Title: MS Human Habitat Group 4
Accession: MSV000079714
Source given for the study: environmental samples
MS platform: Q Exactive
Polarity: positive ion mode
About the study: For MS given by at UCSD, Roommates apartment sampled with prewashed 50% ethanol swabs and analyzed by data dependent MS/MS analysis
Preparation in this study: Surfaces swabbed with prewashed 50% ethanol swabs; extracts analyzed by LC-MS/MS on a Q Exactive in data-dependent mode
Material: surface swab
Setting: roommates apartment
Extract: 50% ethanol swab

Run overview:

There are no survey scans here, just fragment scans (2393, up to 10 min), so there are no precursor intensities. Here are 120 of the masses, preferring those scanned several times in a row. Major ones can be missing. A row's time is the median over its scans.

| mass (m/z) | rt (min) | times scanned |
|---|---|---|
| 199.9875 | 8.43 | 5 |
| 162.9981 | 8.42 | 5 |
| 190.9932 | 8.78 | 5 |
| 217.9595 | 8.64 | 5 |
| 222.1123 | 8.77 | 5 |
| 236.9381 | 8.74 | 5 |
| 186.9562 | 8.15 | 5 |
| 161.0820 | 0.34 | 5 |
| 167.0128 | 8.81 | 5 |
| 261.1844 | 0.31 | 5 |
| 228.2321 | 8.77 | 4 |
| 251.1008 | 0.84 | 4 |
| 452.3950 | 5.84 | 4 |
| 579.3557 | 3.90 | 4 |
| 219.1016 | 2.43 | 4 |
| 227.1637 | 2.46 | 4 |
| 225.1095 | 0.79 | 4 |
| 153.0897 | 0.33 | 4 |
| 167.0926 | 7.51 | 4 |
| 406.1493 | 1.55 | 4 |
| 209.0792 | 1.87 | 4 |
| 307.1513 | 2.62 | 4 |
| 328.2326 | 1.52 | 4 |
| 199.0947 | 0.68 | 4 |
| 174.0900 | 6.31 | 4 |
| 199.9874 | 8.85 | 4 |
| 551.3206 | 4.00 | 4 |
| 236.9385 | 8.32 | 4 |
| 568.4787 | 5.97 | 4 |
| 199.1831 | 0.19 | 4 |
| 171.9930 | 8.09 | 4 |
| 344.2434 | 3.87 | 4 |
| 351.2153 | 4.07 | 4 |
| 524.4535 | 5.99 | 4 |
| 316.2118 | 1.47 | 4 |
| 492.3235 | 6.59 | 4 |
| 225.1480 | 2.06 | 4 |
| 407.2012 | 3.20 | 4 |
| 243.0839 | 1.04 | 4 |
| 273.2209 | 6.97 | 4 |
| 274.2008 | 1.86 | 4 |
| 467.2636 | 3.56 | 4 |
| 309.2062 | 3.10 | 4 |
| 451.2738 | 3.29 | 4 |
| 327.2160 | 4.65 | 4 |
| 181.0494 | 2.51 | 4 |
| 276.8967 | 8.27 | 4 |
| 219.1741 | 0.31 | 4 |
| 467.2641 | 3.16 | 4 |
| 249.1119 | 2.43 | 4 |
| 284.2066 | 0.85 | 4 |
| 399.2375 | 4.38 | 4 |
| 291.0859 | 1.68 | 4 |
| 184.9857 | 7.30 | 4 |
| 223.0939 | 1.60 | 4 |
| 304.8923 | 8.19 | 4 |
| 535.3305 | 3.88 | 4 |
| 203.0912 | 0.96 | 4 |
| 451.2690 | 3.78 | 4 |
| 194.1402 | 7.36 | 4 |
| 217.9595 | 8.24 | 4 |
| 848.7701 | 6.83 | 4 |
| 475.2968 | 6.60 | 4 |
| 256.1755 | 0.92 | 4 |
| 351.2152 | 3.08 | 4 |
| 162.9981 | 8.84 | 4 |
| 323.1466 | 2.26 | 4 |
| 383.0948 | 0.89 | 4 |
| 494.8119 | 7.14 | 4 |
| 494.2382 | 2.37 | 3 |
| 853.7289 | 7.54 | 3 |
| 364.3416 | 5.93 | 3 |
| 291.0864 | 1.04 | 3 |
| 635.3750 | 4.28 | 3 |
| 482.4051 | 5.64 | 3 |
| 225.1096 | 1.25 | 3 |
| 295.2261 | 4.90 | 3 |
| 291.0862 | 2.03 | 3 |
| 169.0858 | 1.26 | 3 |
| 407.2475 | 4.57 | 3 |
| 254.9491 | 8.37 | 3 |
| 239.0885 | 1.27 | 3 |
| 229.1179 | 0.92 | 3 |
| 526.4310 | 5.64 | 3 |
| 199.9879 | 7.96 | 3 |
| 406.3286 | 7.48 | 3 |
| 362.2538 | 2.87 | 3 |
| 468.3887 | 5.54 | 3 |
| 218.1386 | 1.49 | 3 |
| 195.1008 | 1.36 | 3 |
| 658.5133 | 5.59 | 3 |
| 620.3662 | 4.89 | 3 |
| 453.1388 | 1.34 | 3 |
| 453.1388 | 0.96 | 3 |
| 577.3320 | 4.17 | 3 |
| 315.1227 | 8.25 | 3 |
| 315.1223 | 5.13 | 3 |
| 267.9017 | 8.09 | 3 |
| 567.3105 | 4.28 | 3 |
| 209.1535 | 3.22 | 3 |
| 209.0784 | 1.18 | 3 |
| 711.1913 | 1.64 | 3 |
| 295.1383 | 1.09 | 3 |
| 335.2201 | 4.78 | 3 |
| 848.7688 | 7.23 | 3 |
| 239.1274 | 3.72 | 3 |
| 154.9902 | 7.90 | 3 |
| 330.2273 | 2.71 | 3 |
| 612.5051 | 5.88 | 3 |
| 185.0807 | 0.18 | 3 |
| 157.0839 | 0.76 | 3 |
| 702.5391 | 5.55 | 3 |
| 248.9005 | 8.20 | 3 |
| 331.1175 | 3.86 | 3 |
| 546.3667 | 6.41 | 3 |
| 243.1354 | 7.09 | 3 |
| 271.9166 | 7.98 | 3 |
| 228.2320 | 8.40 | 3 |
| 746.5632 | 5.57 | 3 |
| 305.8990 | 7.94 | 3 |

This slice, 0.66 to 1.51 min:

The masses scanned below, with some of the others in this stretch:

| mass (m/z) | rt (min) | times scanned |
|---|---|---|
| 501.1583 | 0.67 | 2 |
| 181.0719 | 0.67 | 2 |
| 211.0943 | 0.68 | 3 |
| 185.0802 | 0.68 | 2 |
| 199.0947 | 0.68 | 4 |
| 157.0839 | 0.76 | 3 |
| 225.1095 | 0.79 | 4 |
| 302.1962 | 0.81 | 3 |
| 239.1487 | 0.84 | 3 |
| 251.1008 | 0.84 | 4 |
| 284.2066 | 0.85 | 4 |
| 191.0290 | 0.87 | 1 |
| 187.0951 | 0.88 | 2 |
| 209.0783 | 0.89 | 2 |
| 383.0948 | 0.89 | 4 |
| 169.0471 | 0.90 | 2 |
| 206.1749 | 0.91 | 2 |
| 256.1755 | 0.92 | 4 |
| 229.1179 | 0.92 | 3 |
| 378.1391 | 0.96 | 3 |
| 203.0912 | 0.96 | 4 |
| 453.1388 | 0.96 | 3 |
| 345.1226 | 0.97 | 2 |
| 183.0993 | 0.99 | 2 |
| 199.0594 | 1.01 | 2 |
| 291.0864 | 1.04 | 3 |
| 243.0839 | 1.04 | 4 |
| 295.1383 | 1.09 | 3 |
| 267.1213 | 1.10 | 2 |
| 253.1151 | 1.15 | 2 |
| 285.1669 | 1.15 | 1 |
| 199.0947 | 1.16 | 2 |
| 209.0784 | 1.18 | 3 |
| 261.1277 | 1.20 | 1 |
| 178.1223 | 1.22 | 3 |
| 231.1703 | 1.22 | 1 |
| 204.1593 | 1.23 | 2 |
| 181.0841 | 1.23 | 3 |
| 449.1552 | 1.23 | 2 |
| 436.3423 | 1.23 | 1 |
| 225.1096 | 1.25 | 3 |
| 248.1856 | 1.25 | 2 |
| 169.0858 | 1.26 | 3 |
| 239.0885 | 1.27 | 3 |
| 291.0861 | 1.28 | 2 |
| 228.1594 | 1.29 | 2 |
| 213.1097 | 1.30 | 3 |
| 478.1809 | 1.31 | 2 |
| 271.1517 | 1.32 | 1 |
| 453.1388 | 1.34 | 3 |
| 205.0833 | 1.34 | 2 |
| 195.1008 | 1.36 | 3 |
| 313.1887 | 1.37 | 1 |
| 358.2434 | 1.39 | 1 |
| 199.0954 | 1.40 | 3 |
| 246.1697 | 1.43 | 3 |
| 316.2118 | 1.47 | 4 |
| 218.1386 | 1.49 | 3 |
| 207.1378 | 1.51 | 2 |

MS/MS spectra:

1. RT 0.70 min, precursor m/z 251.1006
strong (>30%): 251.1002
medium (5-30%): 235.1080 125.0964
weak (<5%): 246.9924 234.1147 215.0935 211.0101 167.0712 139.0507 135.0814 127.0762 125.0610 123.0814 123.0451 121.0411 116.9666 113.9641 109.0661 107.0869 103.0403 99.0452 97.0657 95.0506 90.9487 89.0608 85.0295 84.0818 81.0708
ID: Tentative composition C10H16N2NaO4+. This ion alone may not settle the call.

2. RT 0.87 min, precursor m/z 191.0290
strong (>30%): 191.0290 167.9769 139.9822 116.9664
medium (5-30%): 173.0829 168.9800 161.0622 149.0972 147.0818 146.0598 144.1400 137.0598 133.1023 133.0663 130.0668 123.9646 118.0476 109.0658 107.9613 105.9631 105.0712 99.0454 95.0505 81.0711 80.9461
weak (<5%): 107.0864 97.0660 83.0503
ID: Reads as calcium adduct ion (CaC5H13NO2S+). Estimated probability 0.54.

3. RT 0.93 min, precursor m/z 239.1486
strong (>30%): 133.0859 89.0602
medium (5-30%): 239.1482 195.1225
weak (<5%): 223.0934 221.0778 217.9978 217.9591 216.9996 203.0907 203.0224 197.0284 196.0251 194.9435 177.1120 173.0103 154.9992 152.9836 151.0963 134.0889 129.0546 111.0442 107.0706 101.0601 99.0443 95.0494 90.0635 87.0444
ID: The ion is C10H23O6+. May be an in-source fragment. Estimated probability 0.99.
Fragment ions: 89.0602 C4H9O2+ | 133.0859 C6H13O3+ | 151.0963 C6H15O4+ (C4H8O2 lost) | 177.1120 C8H17O4+ (C2H6O2 lost) | 195.1225 C8H19O5+ (C2H4O lost) | 239.1482 C10H23O6+ precursor

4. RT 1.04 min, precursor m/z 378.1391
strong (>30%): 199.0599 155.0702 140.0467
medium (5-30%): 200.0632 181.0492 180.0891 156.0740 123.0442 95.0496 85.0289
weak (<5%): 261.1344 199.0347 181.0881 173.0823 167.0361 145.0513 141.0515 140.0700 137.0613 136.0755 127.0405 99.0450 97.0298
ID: [M+NH4]+ of C15H20O10: Glucosyringic acid, COc1cc(C(=O)O)cc(OC)c1OC1OC(CO)C(O)C(O)C1O, or an isomer much like it. Estimated probability 0.94. Likely class: Tannins.
Fragment ions: 85.0289 C4H5O2+ | 95.0496 C6H7O+ | 123.0442 C7H7O2+ | 140.0467 C7H8O3+• | 155.0702 C8H11O3+ | 181.0492 C9H9O4+ | 199.0599 C9H11O5+ | 261.1344 C12H21O6+
Structure candidates for C15H20O10 [M+NH4]+, most likely first: Glucosyringic acid, COc1cc(C(=O)O)cc(OC)c1OC1OC(CO)C(O)C(O)C1O 0.40 | Benzoic acid + 1O, 2MeO, O-Hex, COc1cc(C(=O)OC2OC(CO)C(O)C(O)C2O)cc(OC)c1O 0.12 | not listed 0.48

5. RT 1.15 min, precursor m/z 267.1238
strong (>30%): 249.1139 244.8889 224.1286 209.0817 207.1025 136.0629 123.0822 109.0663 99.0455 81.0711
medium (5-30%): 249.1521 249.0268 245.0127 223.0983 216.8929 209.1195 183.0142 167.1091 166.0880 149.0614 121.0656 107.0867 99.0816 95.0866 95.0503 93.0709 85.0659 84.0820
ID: Precursor loses H2O to 249.1139, C2H4O2 to 207.1025, C6H10O4 to 121.0656. Small ions: 121.0656 C8H9O+.

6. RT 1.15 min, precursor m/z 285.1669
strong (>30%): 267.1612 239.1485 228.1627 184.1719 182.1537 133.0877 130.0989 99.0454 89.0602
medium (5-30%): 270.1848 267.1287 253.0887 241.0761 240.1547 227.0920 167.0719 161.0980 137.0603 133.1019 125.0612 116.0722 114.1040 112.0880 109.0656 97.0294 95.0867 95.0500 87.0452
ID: Small ions: 133.1019 C10H13+, 89.0602 C4H9O2+.

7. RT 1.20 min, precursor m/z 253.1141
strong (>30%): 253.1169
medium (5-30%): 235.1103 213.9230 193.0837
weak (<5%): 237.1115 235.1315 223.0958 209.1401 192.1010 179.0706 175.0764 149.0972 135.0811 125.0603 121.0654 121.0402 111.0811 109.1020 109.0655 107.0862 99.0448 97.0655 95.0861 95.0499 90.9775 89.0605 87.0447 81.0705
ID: Unassigned.

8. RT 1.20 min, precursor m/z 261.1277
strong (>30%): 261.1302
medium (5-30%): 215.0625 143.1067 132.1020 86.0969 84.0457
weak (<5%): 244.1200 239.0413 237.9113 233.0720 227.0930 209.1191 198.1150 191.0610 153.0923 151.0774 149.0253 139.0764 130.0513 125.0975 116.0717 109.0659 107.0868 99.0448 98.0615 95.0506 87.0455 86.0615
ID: Small ions: 132.1020 C6H14NO2+, 99.0448 C5H7O2+, 86.0969 C5H12N+.

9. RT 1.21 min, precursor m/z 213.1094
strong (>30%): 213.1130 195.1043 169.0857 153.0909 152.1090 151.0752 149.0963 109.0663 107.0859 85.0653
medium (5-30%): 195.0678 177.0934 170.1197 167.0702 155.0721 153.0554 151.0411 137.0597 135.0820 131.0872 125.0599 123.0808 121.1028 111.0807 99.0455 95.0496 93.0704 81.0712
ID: Small ions: 85.0653 C5H9O+.

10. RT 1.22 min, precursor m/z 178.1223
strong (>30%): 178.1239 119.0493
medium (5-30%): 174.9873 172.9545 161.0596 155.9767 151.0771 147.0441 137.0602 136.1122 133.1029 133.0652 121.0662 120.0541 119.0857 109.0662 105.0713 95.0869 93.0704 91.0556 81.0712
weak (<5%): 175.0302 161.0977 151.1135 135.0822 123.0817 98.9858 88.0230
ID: Likely formula C11H15NO ([M+H]+, ion C11H16NO+). A better scan would help confirm this. Estimated probability 0.88.
Fragment ions: 93.0704 C7H9+ (C4H7NO lost) | 119.0493 C8H7O+ (C3H9N lost) | 119.0857 C9H11+ (C2H5NO lost) | 133.0652 C9H9O+ (C2H7N lost) | 136.1122 C9H14N+ (C2H2O lost) | 178.1239 C11H16NO+ precursor

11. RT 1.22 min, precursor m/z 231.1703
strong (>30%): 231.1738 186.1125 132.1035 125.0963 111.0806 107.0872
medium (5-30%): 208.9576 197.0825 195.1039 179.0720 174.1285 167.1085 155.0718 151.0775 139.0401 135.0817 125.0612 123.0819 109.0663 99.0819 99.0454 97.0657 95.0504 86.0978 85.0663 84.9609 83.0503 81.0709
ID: The ion is C11H23N2O3+. A better scan would help confirm this.

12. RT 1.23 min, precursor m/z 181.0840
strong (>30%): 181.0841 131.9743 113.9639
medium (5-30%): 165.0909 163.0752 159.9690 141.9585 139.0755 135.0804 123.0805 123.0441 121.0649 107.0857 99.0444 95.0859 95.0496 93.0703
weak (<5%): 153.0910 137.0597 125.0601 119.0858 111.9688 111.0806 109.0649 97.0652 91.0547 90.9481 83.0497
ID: Tentative composition C8H14NaO3+. This spectrum alone may not be enough to confirm it.

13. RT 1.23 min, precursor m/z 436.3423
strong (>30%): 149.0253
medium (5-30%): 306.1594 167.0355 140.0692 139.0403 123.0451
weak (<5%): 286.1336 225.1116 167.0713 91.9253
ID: Tentative composition C26H46NO4+. A better scan would help confirm this.

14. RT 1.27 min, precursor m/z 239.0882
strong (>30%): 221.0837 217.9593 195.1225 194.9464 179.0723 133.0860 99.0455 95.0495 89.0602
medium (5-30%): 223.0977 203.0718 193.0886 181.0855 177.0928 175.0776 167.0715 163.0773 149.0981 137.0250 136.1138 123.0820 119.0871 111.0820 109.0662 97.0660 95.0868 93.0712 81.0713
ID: Small ions: 133.0860 C6H13O3+, 95.0495 C6H7O+, 89.0602 C4H9O2+.

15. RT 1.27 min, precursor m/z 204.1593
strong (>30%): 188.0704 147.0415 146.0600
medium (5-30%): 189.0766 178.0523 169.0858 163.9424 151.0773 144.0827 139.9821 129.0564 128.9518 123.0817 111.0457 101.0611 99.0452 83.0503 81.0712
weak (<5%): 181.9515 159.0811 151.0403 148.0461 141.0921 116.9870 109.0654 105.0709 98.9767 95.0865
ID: The ion is C10H22NO3+. A better scan would help confirm this. Much of the strong signal is not assigned to this ion.

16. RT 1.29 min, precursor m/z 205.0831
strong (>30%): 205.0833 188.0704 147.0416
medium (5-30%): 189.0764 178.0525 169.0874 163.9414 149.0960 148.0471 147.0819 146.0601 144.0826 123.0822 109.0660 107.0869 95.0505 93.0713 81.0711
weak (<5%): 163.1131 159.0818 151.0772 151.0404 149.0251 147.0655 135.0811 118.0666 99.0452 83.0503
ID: Likely formula C10H14O3 ([M+Na]+, ion C10H14NaO3+). This ion alone may not settle the call. Estimated probability 0.79.
Fragment ions: 147.0416 C7H8NaO2+ (C3H6O lost) | 205.0833 C10H14NaO3+ precursor

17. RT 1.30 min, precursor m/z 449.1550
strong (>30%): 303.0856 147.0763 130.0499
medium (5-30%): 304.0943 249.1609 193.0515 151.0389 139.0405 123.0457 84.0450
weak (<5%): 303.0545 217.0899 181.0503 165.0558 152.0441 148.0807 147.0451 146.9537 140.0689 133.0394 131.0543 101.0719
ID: Likely formula C21H24N2O9 ([M+H]+, ion C21H25N2O9+). Estimated probability 0.88.
Fragment ions: 84.0450 C4H6NO+ | 130.0499 C5H8NO3+ | 147.0763 C5H11N2O3+ | 151.0389 C8H7O3+ | 249.1609 C14H21N2O2+ | 303.0856 C16H15O6+
Structure candidates for C21H24N2O9 [M+H]+, most likely first: NC(=O)CCC(NCc1c(O)cc(O)c2c1OC(c1ccc(O)c(O)c1)C(O)C2)C(=O)O (in silico) 0.15 | not listed 0.85

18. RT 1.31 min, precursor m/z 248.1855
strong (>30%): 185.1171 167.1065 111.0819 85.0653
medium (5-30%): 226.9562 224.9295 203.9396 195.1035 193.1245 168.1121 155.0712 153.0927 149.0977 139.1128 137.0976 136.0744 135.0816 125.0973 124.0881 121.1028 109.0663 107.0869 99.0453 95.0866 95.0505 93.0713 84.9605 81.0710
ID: Likely formula C12H22O4 ([M+NH4]+, ion C12H26NO4+). Estimated probability 0.82.
Fragment ions: 85.0653 C5H9O+ | 95.0866 C7H11+ | 139.1128 C9H15O+ | 167.1065 C10H15O2+ | 185.1171 C10H17O3+

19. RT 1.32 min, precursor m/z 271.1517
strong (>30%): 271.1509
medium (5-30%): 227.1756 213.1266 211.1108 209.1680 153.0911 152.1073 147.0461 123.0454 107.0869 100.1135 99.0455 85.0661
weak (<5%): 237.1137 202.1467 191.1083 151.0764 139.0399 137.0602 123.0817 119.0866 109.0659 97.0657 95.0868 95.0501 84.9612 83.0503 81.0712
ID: Small ions: 152.1073 C9H14NO+.

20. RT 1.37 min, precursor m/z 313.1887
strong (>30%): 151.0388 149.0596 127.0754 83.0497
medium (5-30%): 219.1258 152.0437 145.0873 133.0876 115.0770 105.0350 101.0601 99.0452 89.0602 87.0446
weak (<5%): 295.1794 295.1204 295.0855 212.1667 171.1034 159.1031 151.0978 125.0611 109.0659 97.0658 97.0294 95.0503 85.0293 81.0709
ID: Small ions: 127.0754 C7H11O2+, 101.0601 C5H9O2+, 89.0602 C4H9O2+, 87.0446 C4H7O2+, 83.0497 C5H7O+.

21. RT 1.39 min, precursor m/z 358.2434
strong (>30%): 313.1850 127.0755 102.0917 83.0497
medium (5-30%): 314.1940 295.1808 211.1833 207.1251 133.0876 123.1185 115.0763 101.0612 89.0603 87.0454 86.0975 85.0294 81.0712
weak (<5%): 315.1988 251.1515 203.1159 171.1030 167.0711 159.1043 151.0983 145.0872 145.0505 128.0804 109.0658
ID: Tentative composition C15H36NO8+. A better scan would help confirm this. Estimated probability 0.83.
Fragment ions: 83.0497 C5H7O+ | 85.0294 C4H5O2+ | 89.0603 C4H9O2+ | 115.0763 C6H11O2+ | 127.0755 C7H11O2+ | 313.1850 C13H29O8+ (C2H7N lost)

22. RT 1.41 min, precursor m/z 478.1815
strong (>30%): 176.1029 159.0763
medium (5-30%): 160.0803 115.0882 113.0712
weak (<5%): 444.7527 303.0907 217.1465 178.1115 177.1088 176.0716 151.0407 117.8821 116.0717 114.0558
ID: Small ions: 159.0763 C6H11N2O3+, 113.0712 C5H9N2O+.

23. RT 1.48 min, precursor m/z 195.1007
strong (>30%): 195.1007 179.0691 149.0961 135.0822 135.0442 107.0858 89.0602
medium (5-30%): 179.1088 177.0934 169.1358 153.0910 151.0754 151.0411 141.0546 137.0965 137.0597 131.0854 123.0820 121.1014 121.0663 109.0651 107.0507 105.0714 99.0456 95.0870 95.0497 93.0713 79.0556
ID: Likely formula C11H14O3 ([M+H]+, ion C11H15O3+).

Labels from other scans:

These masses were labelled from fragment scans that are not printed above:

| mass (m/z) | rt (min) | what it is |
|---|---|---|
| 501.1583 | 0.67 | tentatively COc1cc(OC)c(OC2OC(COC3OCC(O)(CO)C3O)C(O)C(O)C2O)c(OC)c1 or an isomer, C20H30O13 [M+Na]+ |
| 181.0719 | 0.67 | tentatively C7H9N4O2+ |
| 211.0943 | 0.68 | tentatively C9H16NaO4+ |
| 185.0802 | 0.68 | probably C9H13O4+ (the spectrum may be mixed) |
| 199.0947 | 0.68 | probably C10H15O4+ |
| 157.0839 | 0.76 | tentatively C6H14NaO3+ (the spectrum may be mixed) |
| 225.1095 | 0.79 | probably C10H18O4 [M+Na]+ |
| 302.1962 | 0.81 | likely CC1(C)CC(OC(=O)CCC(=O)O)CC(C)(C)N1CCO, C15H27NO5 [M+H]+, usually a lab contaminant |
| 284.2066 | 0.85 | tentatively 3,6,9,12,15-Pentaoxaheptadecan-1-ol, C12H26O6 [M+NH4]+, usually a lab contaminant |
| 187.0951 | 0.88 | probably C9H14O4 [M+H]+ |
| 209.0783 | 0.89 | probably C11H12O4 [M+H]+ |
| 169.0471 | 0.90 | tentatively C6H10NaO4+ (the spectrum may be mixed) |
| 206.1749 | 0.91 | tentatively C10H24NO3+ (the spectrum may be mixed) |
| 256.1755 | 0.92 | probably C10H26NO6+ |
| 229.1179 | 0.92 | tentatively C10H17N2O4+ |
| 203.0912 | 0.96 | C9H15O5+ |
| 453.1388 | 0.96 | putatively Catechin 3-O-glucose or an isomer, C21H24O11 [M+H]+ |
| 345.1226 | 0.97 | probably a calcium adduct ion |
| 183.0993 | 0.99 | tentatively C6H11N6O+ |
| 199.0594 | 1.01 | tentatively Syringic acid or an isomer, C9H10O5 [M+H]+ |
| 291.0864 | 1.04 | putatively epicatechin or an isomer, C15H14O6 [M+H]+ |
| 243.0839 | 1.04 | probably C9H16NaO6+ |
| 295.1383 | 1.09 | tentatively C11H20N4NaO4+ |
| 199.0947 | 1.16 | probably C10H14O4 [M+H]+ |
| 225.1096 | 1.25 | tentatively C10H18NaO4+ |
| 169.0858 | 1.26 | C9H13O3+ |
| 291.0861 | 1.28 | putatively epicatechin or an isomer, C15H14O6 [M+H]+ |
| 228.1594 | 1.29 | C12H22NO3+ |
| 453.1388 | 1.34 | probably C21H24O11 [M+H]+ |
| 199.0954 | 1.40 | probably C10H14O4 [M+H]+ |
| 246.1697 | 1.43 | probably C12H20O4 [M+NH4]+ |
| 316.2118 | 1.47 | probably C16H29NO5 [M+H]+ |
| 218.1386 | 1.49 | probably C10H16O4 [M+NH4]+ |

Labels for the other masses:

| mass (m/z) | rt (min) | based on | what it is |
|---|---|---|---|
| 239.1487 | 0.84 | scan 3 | C10H23O6+ |
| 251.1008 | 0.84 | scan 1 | tentatively C10H16N2NaO4+ |
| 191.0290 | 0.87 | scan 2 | probably a calcium adduct ion |
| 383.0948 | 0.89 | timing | probably [M+Na]+ of the molecule that gives 378.1391 (Glucosyringic acid or an isomer) |
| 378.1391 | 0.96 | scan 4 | Glucosyringic acid or an isomer, C15H20O10 [M+NH4]+ |
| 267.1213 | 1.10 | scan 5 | no label |
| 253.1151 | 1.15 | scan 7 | no label |
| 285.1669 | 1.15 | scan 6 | no label |
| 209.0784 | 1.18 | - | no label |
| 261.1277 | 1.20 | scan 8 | no label |
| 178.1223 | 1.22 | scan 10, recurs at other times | probably C11H15NO [M+H]+ (perhaps background, or a peak's tail) |
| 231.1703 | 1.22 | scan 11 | probably C11H23N2O3+ |
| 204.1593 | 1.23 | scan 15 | probably C10H22NO3+ (the spectrum may be mixed) |
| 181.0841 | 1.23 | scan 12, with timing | tentatively C8H14NaO3+, though it may just be [M+H-H2O]+ of the molecule that gives 199.0947 (C10H14O4) |
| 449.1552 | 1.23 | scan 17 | probably C21H24N2O9 [M+H]+ |
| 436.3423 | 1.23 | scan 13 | tentatively C26H46NO4+ |
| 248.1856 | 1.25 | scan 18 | probably C12H22O4 [M+NH4]+ |
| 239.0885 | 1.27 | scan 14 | no label |
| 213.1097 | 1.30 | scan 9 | no label |
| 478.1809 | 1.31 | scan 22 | no label |
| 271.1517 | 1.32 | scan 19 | no label |
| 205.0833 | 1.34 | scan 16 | probably C10H14O3 [M+Na]+ |
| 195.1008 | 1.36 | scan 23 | probably C11H14O3 [M+H]+ |
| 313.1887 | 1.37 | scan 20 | no label |
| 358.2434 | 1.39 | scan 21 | tentatively C15H36NO8+ |
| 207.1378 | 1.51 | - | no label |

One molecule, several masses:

- At 0.96 min, 2 masses probably come from one molecule, Glucosyringic acid or an isomer (C15H20O10): 378.1391 [M+NH4]+ and 383.0948 [M+Na]+.